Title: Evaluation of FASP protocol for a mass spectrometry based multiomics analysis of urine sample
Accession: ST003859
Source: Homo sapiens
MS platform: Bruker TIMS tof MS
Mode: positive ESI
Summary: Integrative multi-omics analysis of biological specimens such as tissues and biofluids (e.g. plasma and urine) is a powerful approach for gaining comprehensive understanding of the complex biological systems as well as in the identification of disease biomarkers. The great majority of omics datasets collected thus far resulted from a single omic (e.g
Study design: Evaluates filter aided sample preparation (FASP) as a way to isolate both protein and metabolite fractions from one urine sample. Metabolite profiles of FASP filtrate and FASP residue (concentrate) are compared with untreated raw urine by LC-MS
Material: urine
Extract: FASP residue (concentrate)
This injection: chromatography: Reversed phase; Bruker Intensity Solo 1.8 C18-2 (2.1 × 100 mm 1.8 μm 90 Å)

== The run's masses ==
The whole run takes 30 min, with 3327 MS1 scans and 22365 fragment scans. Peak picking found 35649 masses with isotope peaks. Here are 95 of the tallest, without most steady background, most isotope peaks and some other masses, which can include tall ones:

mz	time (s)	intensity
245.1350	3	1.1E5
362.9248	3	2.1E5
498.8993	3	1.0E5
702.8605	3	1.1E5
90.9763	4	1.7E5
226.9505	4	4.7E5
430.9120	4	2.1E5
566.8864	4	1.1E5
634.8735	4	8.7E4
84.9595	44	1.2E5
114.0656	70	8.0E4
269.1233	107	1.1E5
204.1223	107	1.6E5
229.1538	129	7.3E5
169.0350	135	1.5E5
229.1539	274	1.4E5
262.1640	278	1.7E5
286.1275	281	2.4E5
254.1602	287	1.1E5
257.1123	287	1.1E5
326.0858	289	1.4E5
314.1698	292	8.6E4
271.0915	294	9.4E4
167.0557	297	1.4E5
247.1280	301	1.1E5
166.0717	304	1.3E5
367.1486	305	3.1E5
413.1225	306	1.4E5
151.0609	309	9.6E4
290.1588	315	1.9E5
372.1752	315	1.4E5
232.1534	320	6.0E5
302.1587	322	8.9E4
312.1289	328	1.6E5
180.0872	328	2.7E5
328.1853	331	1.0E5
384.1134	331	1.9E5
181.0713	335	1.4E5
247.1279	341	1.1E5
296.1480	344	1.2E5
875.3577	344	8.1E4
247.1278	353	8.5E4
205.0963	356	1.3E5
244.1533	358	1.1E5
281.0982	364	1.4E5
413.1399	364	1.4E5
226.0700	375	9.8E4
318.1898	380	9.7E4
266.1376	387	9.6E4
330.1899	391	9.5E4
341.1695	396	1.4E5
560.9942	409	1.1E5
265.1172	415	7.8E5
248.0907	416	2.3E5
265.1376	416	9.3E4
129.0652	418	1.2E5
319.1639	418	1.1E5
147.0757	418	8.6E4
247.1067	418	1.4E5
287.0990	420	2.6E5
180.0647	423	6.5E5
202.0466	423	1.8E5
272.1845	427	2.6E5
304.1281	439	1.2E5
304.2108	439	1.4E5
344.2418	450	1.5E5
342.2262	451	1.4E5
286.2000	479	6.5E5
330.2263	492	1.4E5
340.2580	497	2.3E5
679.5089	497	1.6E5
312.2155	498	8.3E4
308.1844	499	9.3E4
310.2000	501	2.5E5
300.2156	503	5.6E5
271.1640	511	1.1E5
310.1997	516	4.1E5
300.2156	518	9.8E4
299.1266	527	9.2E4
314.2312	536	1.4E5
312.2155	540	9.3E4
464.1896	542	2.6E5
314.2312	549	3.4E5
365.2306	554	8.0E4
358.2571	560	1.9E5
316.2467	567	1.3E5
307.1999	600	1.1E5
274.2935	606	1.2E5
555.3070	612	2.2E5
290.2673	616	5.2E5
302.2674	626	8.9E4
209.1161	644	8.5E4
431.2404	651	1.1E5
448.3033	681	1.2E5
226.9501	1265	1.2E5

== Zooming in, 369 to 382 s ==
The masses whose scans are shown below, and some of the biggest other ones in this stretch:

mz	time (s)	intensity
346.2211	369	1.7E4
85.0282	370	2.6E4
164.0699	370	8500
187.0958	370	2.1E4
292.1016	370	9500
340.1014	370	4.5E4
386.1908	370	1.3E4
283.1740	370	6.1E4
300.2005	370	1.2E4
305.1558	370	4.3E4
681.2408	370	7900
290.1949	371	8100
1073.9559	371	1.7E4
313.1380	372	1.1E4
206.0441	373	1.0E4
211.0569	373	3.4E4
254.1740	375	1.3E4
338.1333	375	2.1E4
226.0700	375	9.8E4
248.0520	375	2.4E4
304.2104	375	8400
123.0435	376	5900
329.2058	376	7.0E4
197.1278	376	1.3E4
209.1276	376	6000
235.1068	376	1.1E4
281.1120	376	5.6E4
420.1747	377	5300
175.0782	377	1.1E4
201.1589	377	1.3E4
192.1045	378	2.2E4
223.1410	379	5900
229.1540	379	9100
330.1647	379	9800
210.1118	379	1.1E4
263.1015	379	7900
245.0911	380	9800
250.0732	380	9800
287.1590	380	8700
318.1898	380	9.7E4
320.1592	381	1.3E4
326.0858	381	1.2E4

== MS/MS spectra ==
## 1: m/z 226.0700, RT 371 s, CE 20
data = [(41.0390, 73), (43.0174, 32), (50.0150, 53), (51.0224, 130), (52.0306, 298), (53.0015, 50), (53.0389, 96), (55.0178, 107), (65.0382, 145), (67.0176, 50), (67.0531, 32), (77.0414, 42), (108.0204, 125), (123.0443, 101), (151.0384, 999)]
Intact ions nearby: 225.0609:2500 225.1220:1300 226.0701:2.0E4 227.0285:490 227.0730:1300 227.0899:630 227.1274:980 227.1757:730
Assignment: The ion is C10H12NO5+. Likely class: Carboxylic acids and derivatives.
Annotated peaks: 151.0384 C8H7O3+ loss of C2H5NO2; 123.0443 C7H7O2+; 108.0204 C6H4O2+•; 67.0176 C4H3O+; 65.0382 C5H5+; 55.0178 C3H3O+; 53.0389 C4H5+; 53.0015 C3HO+; 51.0224 C4H3+; 41.0390 C3H5+

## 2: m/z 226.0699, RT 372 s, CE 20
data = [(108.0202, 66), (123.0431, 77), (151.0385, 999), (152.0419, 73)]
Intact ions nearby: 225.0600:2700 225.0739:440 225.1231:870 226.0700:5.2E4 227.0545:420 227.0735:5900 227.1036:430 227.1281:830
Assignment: The ion is C10H12NO5+.
Annotated peaks: 151.0385 C8H7O3+ loss of C2H5NO2; 123.0431 C7H7O2+

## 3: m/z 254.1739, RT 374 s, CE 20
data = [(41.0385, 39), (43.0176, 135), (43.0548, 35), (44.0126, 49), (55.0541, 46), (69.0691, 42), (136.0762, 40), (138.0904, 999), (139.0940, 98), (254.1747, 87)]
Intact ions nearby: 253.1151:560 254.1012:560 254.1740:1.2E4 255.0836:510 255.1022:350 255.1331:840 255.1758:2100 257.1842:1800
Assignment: Ion formula probably C14H24NO3+.
Annotated peaks: 254.1747 C14H24NO3+ (precursor); 138.0904 C8H12NO+; 69.0691 C5H9+; 55.0541 C4H7+; 44.0126 CH2NO+; 43.0176 C2H3O+

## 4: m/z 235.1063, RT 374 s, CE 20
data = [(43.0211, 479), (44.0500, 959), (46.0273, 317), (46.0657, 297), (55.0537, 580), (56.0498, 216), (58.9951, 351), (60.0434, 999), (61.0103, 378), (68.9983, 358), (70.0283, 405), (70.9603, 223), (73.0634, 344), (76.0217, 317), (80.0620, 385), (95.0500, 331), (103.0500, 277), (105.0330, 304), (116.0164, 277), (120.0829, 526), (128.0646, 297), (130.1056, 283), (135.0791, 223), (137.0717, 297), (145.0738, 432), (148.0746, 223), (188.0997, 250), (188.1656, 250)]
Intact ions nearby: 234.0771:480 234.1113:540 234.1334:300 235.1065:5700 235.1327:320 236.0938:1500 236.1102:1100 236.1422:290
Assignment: Ion formula probably C12H15N2O3+. Possibly formed in the source.
Annotated peaks: 148.0746 C9H10NO+ loss of C3H5NO2; 135.0791 C9H11O+; 105.0330 C7H5O+; 103.0500 C3H7N2O2+; 70.0283 C3H4NO+; 60.0434 C2H6NO+; 56.0498 C3H6N+; 55.0537 C4H7+; 46.0657 C2H8N+; 44.0500 C2H6N+

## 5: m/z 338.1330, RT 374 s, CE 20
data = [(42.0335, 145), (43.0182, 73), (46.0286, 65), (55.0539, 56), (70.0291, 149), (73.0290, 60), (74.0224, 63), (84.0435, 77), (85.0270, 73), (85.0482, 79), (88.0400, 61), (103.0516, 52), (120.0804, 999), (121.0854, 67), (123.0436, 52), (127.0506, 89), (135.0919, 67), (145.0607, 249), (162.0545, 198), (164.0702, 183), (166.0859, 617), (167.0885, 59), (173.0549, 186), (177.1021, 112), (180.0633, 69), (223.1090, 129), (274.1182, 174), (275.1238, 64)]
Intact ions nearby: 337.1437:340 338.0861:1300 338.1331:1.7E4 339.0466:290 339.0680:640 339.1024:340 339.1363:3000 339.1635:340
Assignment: Ion formula probably C15H20N3O6+. A better scan would help confirm this.
Annotated peaks: 274.1182 C14H16N3O3+ loss of CH2O2 + H2O; 223.1090 C14H13N3+•; 177.1021 C10H13N2O+; 173.0549 C6H9N2O4+; 166.0859 C9H12NO2+; 164.0702 C9H10NO2+; 162.0545 C9H8NO2+; 145.0607 C5H9N2O3+; 135.0919 C8H11N2+; 127.0506 C5H7N2O2+; 123.0436 C7H7O2+; 120.0804 C8H10N+; 84.0435 C4H6NO+; 74.0224 C2H4NO2+; 73.0290 C3H5O2+; 70.0291 C3H4NO+; 55.0539 C4H7+; 46.0286 CH4NO+; 43.0182 C2H3O+; 42.0335 C2H4N+
Structure candidates for C15H19N3O6 [M+H]+, most likely first: Asp-Gly-Phe, NC(CC(=O)O)C(=O)NCC(=O)NC(Cc1ccccc1)C(=O)O 0.13; Gly-Asp-Phe, NCC(=O)NC(CC(=O)O)C(=O)NC(Cc1ccccc1)C(=O)O 0.06; none of these 0.81

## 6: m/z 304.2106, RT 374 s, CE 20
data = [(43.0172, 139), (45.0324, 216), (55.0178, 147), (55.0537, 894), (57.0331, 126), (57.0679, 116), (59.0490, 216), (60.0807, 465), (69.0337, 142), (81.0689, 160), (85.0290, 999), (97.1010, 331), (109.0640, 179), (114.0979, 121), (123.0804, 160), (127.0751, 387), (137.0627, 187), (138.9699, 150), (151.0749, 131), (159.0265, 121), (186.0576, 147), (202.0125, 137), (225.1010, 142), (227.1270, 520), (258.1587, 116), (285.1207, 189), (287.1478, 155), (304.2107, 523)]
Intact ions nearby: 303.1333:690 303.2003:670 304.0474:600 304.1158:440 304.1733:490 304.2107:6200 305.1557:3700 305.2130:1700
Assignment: Fragments are those of a acylcarnitine. Mass fits CAR 8:0;O, C15H29NO5, as [M+H]+.
Annotated peaks: 304.2107 C15H30NO5+ (precursor); 227.1270 C12H19O4+; 151.0749 C9H11O2+; 127.0751 C7H11O2+; 123.0804 C8H11O+; 109.0640 C7H9O+; 97.1010 C7H13+; 85.0290 C4H5O2+; 81.0689 C6H9+; 69.0337 C4H5O+; 60.0807 C3H10N+; 59.0490 C3H7O+; 57.0331 C3H5O+; 55.0537 C4H7+; 55.0178 C3H3O+; 45.0324 C2H5O+; 43.0172 C2H3O+

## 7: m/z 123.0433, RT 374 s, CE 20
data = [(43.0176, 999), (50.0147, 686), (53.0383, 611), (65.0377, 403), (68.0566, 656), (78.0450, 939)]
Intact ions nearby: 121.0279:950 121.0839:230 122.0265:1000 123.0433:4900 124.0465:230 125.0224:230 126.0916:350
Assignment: Elutes with scan 1, whose fragments include this mass, so it may be a piece broken off in the ion source. Without that clue: Likely formula C7H6O2 ([M+H]+, ion C7H7O2+). A better scan would help confirm this.
Annotated peaks: 65.0377 C5H5+ loss of C2H2O2; 53.0383 C4H5+ loss of C3H2O2; 50.0147 C4H2+•; 43.0176 C2H3O+ loss of C5H4O
Structure candidates for C7H6O2 [M+H]+, most likely first: 4-hydroxybenzaldehyde, O=Cc1ccc(O)cc1 0.13; 3-Hydroxybenzaldehyde, O=Cc1cccc(O)c1 0.04; 2-Hydroxybenzaldehyde, O=Cc1ccccc1O 0.03; none of these 0.80

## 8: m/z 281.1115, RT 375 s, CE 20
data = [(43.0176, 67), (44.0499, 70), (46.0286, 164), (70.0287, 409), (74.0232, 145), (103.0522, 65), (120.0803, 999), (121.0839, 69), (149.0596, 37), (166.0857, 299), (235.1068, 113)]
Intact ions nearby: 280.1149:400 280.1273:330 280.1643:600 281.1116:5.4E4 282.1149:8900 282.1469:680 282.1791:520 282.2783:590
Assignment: Likely formula C13H16N2O5 ([M+H]+, ion C13H17N2O5+).
Annotated peaks: 235.1068 C12H15N2O3+ loss of CH2O2; 166.0857 C9H12NO2+; 120.0803 C8H10N+; 74.0232 C2H4NO2+; 70.0287 C3H4NO+; 46.0286 CH4NO+; 44.0499 C2H6N+; 43.0176 C2H3O+
Structure candidates for C13H16N2O5 [M+H]+, most likely first: beta-aspartyl-phenylalanine, NC(CC(=O)NC(Cc1ccccc1)C(=O)O)C(=O)O 0.54; Asp-Phe, NC(CC(=O)O)C(=O)NC(Cc1ccccc1)C(=O)O 0.06; none of these 0.40

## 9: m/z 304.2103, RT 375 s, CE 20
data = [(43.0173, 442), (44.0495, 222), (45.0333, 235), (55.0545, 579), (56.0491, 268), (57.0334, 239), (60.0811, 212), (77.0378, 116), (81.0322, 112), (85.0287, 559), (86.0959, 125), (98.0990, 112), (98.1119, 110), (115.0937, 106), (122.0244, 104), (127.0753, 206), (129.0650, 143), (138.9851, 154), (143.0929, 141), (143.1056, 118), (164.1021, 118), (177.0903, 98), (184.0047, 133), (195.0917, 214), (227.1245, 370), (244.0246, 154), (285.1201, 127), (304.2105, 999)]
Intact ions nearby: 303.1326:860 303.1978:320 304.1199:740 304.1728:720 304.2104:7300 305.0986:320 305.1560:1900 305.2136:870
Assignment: acylcarnitine; CAR 8:0;O; C15H29NO5; [M+H]+.
Annotated peaks: 304.2105 C15H30NO5+ (precursor); 143.1056 C8H15O2+; 127.0753 C7H11O2+; 86.0959 C5H12N+; 85.0287 C4H5O2+; 81.0322 C5H5O+; 77.0378 C6H5+; 60.0811 C3H10N+; 57.0334 C3H5O+; 56.0491 C3H6N+; 55.0545 C4H7+; 45.0333 C2H5O+; 44.0495 C2H6N+; 43.0173 C2H3O+

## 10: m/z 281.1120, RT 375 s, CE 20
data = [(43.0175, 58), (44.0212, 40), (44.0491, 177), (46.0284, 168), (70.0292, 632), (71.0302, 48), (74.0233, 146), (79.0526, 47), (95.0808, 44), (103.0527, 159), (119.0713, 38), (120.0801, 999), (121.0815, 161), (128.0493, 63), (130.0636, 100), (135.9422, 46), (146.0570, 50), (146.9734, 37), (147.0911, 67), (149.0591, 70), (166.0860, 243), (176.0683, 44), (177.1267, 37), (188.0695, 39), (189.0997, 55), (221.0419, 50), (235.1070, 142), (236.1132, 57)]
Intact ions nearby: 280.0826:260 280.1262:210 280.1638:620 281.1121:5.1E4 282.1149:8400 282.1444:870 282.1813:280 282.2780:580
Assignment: Likely formula C13H16N2O5 ([M+H]+, ion C13H17N2O5+).
Annotated peaks: 235.1070 C12H15N2O3+ loss of CH2O2; 166.0860 C9H12NO2+; 149.0591 C9H9O2+; 147.0911 C9H11N2+; 130.0636 C9H8N+; 128.0493 C9H6N+; 120.0801 C8H10N+; 74.0233 C2H4NO2+; 70.0292 C3H4NO+; 46.0284 CH4NO+; 44.0491 C2H6N+; 43.0175 C2H3O+
Structure candidates for C13H16N2O5 [M+H]+, most likely first: beta-aspartyl-phenylalanine, NC(CC(=O)NC(Cc1ccccc1)C(=O)O)C(=O)O 0.45; none of these 0.55

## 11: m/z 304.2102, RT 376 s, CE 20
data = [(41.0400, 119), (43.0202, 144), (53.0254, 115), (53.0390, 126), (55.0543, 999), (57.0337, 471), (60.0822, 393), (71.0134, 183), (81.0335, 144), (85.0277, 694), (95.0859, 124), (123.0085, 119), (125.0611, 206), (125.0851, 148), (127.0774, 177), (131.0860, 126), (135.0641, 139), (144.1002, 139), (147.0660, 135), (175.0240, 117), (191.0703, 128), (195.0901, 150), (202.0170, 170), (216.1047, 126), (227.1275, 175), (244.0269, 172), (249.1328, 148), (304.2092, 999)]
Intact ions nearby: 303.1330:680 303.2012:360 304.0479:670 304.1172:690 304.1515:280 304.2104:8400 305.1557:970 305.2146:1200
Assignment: Lipid: CAR 8:0;O (C15H29NO5, [M+H]+).
Annotated peaks: 304.2092 C15H30NO5+ (precursor); 227.1275 C12H19O4+; 135.0641 C5H11O4+; 131.0860 C10H11+; 95.0859 C7H11+; 85.0277 C4H5O2+; 81.0335 C5H5O+; 71.0134 C3H3O2+; 57.0337 C3H5O+; 55.0543 C4H7+; 53.0390 C4H5+

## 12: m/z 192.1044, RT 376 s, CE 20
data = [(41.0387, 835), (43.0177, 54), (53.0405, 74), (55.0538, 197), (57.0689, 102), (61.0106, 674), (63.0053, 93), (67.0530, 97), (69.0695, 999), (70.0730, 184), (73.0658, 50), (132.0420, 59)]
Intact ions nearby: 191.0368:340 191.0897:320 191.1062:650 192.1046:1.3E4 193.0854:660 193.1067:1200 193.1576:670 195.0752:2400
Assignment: Ion formula probably C8H18NO2S+.
Annotated peaks: 69.0695 C5H9+; 67.0530 C5H7+; 61.0106 C2H5S+; 57.0689 C4H9+; 55.0538 C4H7+; 43.0177 C2H3O+; 41.0387 C3H5+

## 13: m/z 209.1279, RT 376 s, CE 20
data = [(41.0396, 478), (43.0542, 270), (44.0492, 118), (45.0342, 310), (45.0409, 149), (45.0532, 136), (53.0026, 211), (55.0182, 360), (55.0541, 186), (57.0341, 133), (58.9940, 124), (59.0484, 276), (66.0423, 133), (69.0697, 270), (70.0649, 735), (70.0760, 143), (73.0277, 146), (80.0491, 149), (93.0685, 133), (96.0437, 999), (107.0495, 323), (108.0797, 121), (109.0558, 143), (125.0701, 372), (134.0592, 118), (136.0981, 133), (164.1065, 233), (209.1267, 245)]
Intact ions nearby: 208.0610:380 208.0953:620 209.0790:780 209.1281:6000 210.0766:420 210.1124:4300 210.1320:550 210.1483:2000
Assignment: Ion formula probably C11H17N2O2+. A better scan would help confirm this.
Annotated peaks: 209.1267 C11H17N2O2+ (precursor); 164.1065 C10H14NO+ loss of CH3NO; 136.0981 C8H12N2+•; 134.0592 C8H8NO+ loss of C3H9NO; 125.0701 C6H9N2O+ loss of C5H8O; 108.0797 C7H10N+; 107.0495 C7H7O+; 96.0437 C5H6NO+; 80.0491 C5H6N+; 73.0277 C3H5O2+; 70.0649 C4H8N+; 69.0697 C5H9+; 59.0484 C3H7O+; 57.0341 C3H5O+; 55.0541 C4H7+; 55.0182 C3H3O+; 53.0026 C3HO+; 45.0342 C2H5O+; 44.0492 C2H6N+; 43.0542 C3H7+

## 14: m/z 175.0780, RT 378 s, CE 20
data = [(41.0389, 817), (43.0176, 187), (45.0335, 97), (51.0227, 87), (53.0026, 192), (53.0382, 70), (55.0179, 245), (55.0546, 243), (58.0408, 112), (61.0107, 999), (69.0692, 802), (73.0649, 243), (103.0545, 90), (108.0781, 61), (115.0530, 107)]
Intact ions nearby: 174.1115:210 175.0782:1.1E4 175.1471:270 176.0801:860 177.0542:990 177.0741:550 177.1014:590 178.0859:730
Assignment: Ion formula probably C8H15O2S+. Another ion of the same compound would help confirm this.
Annotated peaks: 103.0545 C8H7+; 73.0649 C4H9O+; 69.0692 C5H9+; 61.0107 C2H5S+; 55.0546 C4H7+; 55.0179 C3H3O+; 53.0382 C4H5+; 53.0026 C3HO+; 51.0227 C4H3+; 45.0335 C2H5O+; 43.0176 C2H3O+; 41.0389 C3H5+

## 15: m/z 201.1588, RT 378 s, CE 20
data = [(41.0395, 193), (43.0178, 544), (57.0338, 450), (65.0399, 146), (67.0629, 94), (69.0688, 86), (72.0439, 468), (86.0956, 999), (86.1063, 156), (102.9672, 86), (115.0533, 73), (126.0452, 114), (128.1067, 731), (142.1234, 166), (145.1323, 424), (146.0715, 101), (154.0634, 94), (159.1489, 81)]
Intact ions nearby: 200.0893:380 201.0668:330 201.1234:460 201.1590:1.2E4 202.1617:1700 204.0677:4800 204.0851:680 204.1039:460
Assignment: Tentatively CCC(=O)NCCCCCNC(C)=O or a related isomer (C10H20N2O2, [M+H]+). This structure is predicted, not taken from a compound database. Likely class: Carboxylic acids and derivatives.
Annotated peaks: 159.1489 C8H19N2O+ loss of C2H2O; 145.1323 C7H17N2O+ loss of C3H4O; 128.1067 C7H14NO+ loss of C3H7NO; 86.0956 C5H12N+; 72.0439 C3H6NO+; 69.0688 C5H9+; 57.0338 C3H5O+; 43.0178 C2H3O+

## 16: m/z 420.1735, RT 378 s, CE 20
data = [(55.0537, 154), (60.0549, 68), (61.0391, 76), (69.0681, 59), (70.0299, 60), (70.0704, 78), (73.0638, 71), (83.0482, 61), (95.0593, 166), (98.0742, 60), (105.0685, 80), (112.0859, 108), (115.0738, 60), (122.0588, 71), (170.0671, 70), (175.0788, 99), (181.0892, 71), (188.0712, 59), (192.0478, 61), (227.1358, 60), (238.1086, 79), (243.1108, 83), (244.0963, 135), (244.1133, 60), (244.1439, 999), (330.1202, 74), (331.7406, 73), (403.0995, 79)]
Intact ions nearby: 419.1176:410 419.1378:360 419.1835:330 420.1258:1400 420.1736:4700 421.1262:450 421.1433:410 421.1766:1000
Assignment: Low-mass fragments fit 112.0859 C5H10N3+, 55.0537 C4H7+.

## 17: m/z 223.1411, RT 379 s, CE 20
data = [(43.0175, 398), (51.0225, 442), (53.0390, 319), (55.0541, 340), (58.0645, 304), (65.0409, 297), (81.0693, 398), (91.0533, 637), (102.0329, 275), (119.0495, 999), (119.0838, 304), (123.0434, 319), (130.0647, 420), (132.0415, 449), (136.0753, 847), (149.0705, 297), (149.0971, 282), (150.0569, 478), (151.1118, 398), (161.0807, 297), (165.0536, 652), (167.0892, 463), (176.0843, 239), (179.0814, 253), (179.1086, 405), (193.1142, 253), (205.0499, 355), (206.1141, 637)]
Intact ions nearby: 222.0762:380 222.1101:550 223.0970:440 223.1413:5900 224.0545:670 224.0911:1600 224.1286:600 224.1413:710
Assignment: Elutes with scan 15, and together they fit one molecule, C10H20N2O2, as [M+H]+ there and [M+Na]+ here. The ion is then C10H20N2NaO2+.

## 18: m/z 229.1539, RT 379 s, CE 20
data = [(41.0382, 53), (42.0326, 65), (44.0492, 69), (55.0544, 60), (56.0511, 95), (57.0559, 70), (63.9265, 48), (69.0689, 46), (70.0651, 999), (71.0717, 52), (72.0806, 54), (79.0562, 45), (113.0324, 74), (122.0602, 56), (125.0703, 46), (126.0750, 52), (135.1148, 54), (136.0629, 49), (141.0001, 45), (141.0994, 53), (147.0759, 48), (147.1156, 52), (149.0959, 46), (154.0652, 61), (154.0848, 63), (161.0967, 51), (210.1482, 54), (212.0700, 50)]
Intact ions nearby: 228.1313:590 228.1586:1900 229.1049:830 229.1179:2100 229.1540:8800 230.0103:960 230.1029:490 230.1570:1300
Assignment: Ion formula probably C11H21N2O3+. Likely class: Carboxylic acids and derivatives.
Annotated peaks: 154.0848 C8H12NO2+ loss of C3H9NO; 149.0959 C10H13O+; 147.0759 C5H11N2O3+ loss of C6H10; 125.0703 C6H9N2O+; 122.0602 C7H8NO+; 72.0806 C4H10N+; 70.0651 C4H8N+; 69.0689 C5H9+; 55.0544 C4H7+; 44.0492 C2H6N+; 41.0382 C3H5+

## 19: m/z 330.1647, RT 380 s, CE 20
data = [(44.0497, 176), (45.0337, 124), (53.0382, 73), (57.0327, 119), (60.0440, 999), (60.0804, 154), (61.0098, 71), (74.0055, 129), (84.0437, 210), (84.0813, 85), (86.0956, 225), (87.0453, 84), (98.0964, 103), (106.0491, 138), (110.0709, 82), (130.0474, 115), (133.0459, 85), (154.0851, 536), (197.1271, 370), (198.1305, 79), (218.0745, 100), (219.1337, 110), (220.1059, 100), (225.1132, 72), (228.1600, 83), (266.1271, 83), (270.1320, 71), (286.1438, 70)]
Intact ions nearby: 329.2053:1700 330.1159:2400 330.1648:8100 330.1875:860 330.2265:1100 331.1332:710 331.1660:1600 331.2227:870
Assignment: Ion formula probably C14H24N3O6+. This spectrum alone may not be enough to confirm it.
Annotated peaks: 270.1320 C13H20NO5+ loss of CH4N2O; 219.1337 C9H19N2O4+; 197.1271 C10H17N2O2+; 154.0851 C8H12NO2+; 110.0709 C5H8N3+; 106.0491 C3H8NO3+; 98.0964 C6H12N+; 86.0956 C5H12N+; 84.0813 C5H10N+; 84.0437 C4H6NO+; 60.0804 C3H10N+; 60.0440 C2H6NO+; 57.0327 C3H5O+; 53.0382 C4H5+; 45.0337 C2H5O+; 44.0497 C2H6N+
Structure candidates for C14H23N3O6 [M+H]+, most likely first: Asp-Pro-Val, CC(C)C(NC(=O)C1CCCN1C(=O)C(N)CC(=O)O)C(=O)O 0.45; none of these 0.55

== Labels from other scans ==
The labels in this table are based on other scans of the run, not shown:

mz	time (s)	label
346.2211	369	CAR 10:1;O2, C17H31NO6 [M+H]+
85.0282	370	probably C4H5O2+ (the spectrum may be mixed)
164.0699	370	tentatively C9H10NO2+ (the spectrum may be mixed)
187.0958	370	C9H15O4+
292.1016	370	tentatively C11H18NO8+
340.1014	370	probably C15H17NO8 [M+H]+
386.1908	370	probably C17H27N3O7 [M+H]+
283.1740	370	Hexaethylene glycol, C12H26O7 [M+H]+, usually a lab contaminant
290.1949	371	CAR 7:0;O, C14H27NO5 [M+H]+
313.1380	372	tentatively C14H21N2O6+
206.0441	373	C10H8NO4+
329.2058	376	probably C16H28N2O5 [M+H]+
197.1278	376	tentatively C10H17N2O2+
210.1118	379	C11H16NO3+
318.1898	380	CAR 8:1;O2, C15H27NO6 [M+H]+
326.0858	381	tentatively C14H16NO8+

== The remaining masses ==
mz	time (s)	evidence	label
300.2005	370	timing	probably [M+NH4]+ of the molecule that gives 283.1740 (Hexaethylene glycol), usually a lab contaminant
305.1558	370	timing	probably [M+Na]+ of the molecule that gives 283.1740 (Hexaethylene glycol), usually a lab contaminant
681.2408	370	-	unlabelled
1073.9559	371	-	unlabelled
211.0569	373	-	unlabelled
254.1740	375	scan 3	tentatively C14H24NO3+
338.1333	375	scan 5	tentatively C15H20N3O6+
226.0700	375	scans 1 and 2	C10H12NO5+
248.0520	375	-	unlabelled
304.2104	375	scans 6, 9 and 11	CAR 8:0;O, C15H29NO5 [M+H]+
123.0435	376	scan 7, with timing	C7H7O2+, probably an in-source fragment of the molecule that gives 226.0700 (C10H12NO5+)
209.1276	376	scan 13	tentatively C11H17N2O2+
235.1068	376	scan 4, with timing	C12H15N2O3+, probably an in-source fragment of the molecule that gives 281.1120 (C13H16N2O5)
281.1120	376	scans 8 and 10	probably C13H16N2O5 [M+H]+
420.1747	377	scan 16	unlabelled
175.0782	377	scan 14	tentatively C8H15O2S+
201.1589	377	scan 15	tentatively CCC(=O)NCCCCCNC(C)=O or an isomer, C10H20N2O2 [M+H]+
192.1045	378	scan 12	tentatively C8H18NO2S+
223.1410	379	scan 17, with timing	probably [M+Na]+ of the molecule that gives 201.1589 (tentatively CCC(=O)NCCCCCNC(C)=O or an isomer)
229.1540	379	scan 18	tentatively C11H21N2O3+
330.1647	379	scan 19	tentatively C14H24N3O6+
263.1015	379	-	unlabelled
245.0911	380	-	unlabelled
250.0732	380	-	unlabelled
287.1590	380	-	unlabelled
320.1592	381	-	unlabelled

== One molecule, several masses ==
- At 370 s, 3 masses probably come from one molecule, Hexaethylene glycol (C12H26O7), usually a lab contaminant: 283.1740 [M+H]+, 305.1558 [M+Na]+ and 300.2005 [M+NH4]+.
- At 376 s, 2 masses probably come from one molecule, C13H16N2O5: 281.1120 [M+H]+ and 235.1068 fragment.
- At 377 s, 2 masses probably come from one molecule, tentatively CCC(=O)NCCCCCNC(C)=O or an isomer (C10H20N2O2): 201.1589 [M+H]+ and 223.1410 [M+Na]+.